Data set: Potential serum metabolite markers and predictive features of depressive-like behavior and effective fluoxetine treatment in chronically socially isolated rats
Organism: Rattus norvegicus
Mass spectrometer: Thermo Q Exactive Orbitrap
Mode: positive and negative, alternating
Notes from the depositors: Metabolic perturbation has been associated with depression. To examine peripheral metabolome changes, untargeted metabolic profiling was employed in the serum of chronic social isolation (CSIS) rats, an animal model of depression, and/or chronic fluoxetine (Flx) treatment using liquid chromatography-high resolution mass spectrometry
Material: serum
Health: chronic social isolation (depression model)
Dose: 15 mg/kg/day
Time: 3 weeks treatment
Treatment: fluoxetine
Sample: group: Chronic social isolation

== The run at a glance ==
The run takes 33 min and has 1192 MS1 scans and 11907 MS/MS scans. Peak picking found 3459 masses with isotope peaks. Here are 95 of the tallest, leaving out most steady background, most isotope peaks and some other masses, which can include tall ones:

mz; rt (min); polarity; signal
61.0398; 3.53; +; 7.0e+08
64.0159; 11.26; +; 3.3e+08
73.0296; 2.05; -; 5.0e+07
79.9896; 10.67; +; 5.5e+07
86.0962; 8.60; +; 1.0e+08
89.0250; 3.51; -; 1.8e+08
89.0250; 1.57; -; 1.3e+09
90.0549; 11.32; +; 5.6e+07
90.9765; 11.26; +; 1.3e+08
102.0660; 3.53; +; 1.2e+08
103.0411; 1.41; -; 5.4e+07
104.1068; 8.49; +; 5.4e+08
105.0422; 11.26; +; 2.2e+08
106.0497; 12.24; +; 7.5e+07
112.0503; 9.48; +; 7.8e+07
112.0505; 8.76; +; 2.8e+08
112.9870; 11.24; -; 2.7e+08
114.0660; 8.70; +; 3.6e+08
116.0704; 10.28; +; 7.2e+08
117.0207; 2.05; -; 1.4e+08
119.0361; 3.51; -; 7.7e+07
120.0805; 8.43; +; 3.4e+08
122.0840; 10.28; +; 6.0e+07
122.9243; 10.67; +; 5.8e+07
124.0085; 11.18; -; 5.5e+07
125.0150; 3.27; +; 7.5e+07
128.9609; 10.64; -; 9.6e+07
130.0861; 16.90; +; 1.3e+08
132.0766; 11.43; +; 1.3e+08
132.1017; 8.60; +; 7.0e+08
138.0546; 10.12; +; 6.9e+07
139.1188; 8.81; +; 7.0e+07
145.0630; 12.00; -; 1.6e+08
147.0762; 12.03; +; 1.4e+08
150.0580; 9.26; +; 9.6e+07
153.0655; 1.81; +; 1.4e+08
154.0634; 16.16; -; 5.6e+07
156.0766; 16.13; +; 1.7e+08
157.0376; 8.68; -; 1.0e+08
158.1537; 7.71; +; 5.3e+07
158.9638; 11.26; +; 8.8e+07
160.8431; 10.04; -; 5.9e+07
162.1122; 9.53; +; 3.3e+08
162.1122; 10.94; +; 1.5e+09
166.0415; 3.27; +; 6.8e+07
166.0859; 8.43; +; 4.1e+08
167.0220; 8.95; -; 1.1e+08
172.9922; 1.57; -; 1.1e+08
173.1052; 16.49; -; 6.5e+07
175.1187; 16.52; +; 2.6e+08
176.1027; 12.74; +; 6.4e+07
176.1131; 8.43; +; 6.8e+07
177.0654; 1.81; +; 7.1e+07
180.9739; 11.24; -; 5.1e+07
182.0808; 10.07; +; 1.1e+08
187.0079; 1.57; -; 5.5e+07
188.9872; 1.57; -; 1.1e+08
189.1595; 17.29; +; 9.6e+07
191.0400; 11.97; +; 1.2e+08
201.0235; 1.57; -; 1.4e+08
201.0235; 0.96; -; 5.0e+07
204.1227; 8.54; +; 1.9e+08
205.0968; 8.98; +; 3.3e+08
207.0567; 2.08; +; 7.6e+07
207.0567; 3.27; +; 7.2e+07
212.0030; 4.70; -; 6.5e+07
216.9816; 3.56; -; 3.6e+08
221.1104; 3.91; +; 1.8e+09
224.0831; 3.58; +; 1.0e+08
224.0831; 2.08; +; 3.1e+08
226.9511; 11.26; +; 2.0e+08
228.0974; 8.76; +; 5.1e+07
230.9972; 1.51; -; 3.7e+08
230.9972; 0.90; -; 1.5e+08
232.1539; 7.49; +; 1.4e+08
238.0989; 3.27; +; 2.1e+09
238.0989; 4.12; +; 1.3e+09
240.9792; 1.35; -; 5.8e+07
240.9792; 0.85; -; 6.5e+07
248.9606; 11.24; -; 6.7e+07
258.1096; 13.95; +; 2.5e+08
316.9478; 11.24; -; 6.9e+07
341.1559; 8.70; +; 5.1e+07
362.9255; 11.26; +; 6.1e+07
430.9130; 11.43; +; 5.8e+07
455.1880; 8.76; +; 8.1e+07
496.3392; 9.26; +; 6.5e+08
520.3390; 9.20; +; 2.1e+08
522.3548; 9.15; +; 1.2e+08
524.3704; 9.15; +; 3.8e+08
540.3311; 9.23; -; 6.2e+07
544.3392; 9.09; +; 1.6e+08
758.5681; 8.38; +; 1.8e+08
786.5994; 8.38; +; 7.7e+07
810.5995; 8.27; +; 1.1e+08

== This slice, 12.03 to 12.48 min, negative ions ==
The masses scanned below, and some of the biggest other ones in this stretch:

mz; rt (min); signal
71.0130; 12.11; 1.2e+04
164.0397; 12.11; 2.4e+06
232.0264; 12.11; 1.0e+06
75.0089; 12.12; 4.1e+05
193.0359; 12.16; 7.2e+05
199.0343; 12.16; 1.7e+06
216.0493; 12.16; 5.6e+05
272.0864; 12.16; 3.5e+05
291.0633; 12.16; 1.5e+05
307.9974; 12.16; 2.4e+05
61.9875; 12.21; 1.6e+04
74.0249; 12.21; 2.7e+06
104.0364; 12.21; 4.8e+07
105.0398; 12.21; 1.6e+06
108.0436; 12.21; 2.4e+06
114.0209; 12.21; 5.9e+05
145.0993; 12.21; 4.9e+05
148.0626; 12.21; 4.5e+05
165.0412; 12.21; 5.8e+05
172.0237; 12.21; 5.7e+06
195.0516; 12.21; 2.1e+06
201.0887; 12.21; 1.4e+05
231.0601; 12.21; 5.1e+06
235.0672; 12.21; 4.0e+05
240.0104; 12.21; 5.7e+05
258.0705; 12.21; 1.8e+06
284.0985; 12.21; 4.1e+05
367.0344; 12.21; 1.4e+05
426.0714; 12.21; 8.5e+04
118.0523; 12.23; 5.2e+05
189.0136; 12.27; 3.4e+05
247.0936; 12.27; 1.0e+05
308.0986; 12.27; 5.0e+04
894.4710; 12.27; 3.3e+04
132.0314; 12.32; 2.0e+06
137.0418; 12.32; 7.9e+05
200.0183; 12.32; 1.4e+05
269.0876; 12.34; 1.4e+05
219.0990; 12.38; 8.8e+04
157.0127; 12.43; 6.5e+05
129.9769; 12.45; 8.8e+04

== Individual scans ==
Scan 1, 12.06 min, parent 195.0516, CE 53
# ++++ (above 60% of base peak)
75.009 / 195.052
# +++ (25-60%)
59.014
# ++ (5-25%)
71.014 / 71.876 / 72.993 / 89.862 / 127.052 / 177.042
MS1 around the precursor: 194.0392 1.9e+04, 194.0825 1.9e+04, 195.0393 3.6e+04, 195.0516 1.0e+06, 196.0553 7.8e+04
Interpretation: The ion is C6H11O7-. Confidence 0.92.
Peaks:
- 195.052 C6H11O7- precursor
- 177.042 C6H9O6- (H2O lost)
- 75.009 C2H3O3-
- 72.993 C2HO3-
- 71.014 C3H3O2-
- 59.014 C2H3O2-

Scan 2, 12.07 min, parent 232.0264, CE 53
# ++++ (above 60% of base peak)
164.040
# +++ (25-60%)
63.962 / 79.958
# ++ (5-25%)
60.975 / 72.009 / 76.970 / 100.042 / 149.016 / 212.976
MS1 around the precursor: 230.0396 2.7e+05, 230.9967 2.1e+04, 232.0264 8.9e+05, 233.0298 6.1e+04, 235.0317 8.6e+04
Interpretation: [M-H+HCOONa]- of C5H11NO3S; a weak lead is Methionine sulfoxide, C[S+]([O-])CCC(N)C(=O)O or something close to it. Another ion of the same compound would help confirm this. Confidence 0.62.
Peaks:
- 164.040 C5H10NO3S- (CHNaO2 lost)
- 100.042 C4H6NO2-
- 76.970 CHO2S-
- 72.009 C2H2NO2-
- 60.975 CHOS-

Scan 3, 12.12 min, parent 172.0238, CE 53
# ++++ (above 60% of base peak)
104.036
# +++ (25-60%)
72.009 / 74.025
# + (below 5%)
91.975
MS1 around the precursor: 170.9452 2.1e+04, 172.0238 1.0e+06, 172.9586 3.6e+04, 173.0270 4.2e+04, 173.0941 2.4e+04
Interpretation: No annotation.

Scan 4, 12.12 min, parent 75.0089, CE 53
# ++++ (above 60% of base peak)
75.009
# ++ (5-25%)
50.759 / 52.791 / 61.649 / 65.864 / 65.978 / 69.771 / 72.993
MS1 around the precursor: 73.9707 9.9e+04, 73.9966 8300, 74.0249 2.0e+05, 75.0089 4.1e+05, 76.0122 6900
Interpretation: The ion is C2H3O3-. May be an in-source fragment.

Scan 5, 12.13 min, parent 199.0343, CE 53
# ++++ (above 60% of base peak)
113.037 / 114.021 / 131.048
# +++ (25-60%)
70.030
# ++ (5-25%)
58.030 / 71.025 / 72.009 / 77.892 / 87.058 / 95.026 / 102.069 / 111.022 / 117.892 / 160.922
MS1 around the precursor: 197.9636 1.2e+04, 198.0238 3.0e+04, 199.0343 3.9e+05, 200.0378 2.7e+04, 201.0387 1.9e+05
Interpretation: Not annotated.

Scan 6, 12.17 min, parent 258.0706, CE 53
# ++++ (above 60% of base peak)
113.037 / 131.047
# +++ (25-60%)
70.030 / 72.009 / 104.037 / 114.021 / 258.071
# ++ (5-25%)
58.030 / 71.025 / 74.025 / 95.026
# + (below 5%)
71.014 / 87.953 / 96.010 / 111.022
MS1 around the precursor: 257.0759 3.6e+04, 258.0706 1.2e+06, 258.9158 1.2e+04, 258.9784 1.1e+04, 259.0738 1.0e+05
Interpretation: Unknown.

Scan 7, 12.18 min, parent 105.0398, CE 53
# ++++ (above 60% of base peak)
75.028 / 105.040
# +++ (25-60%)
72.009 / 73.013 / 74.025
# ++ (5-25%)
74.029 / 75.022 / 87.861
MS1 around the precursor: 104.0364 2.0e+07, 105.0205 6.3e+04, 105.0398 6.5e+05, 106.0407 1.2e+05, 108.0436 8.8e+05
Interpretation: No annotation.

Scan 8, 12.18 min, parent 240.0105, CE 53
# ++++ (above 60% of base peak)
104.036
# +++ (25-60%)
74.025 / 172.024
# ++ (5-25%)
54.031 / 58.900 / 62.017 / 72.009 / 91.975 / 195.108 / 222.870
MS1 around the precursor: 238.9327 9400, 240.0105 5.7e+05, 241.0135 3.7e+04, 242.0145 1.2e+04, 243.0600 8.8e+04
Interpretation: No confident match or formula.

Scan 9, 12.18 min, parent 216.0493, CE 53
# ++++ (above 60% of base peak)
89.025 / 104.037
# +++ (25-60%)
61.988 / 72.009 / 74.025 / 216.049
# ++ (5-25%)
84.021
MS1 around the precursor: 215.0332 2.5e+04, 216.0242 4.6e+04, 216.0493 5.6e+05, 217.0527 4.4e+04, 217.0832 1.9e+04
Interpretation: Unassigned.

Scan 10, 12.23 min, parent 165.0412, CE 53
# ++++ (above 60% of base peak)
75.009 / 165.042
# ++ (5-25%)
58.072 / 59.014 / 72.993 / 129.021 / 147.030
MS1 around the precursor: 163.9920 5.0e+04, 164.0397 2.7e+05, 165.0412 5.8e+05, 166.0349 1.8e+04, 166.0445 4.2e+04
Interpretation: Mass differences fit 2 H2O to 129.021.

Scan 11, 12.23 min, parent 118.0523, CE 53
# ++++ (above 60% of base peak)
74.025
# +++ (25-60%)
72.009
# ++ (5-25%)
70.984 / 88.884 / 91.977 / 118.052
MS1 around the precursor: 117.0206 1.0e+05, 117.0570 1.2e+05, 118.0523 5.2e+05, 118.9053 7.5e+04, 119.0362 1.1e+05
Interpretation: Unassigned.

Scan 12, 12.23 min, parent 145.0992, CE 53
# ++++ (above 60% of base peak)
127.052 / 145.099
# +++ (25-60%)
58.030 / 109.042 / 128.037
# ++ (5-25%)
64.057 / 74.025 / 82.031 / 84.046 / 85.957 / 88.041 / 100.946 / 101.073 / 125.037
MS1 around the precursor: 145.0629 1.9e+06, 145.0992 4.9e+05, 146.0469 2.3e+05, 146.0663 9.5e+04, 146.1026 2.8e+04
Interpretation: Unknown. The spectrum may be mixed.

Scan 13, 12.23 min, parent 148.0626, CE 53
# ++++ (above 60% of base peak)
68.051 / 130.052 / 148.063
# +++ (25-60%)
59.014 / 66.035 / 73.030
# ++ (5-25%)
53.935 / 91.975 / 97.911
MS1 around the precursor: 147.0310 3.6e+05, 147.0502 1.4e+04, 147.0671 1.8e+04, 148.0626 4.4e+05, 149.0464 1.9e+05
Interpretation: Mass differences fit H2O to 130.052.

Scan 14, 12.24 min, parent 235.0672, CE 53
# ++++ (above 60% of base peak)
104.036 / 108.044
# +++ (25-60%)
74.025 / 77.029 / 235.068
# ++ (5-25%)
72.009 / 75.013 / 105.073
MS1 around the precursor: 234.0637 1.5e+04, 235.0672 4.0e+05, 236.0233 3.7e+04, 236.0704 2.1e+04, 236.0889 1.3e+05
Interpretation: Not annotated.

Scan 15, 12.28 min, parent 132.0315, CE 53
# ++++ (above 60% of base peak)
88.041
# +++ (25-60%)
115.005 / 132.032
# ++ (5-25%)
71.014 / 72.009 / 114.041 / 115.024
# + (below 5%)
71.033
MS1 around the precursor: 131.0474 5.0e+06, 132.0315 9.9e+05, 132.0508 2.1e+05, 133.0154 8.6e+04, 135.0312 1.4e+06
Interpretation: Mass differences fit NH3 to 115.005.

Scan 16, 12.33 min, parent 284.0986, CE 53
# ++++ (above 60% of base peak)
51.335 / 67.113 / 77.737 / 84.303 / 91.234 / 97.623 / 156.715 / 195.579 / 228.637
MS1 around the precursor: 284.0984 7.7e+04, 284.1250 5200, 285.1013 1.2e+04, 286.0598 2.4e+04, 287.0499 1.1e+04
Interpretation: Tentative composition C9H18NO9-. A better scan would help confirm this. Some main peaks are unassigned, so the spectrum may be mixed.

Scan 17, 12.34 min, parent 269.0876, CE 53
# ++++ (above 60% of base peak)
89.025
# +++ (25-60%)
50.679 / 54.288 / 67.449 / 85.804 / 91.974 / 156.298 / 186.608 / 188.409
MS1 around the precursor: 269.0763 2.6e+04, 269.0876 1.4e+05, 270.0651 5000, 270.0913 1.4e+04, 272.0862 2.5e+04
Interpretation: Tentative composition C9H17O9-. A better scan would help confirm this. Some main peaks are unassigned, so the spectrum may be mixed.

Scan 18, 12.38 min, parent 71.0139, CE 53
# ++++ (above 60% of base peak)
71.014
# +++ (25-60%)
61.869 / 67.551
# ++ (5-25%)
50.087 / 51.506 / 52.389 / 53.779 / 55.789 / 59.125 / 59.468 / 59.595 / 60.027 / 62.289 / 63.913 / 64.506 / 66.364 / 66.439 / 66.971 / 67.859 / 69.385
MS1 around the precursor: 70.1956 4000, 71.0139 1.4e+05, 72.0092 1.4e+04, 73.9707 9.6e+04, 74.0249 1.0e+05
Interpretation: Tentative composition C3H3O2-. Another ion of the same compound would help confirm this. Some main peaks are unassigned, so the spectrum may be mixed.

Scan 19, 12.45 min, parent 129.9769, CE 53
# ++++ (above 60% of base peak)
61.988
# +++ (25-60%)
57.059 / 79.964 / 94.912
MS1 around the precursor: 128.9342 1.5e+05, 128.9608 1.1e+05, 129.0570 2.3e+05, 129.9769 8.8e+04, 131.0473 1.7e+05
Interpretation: Reads as inorganic or metal-containing ion. Confidence 0.65.

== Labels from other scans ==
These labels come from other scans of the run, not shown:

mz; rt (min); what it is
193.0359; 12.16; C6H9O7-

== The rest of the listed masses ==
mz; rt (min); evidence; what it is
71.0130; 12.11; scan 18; tentatively C3H3O2- (the spectrum may be mixed)
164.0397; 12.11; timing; probably [M-H]- of the molecule that gives 232.0264 (tentatively Methionine sulfoxide or an isomer)
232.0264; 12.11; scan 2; tentatively Methionine sulfoxide or an isomer, C5H11NO3S [M-H+HCOONa]-
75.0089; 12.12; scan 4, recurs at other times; probably C2H3O3- (perhaps background, or a peak's tail)
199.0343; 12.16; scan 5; no label
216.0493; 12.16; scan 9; no label
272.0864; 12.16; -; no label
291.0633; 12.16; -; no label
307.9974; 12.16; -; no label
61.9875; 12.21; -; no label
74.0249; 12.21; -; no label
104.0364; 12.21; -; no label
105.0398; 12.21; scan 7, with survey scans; probably an isotope peak of 104.0364
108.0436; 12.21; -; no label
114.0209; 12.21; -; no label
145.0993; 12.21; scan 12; no label
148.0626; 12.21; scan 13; no label
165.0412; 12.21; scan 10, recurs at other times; no label (perhaps background, or a peak's tail)
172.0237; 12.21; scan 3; no label
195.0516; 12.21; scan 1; C6H11O7-
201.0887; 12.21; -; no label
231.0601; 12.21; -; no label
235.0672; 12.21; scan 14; no label
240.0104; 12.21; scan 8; no label
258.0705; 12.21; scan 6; no label
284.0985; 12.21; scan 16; tentatively C9H18NO9- (the spectrum may be mixed)
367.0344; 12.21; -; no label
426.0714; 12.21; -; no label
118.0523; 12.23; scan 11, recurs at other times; no label (perhaps background, or a peak's tail)
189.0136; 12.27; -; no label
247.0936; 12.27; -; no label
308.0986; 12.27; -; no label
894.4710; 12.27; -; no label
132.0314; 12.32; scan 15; no label
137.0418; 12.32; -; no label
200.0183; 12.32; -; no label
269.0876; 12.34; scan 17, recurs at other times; tentatively C9H17O9- (the spectrum may be mixed) (perhaps background, or a peak's tail)
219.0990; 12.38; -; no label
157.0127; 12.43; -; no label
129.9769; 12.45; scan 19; probably an inorganic or metal-containing ion

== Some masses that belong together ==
- At 12.11 min, 2 masses probably come from one molecule, tentatively Methionine sulfoxide or an isomer (C5H11NO3S): 232.0264 [M-H+HCOONa]- and 164.0397 [M-H]-.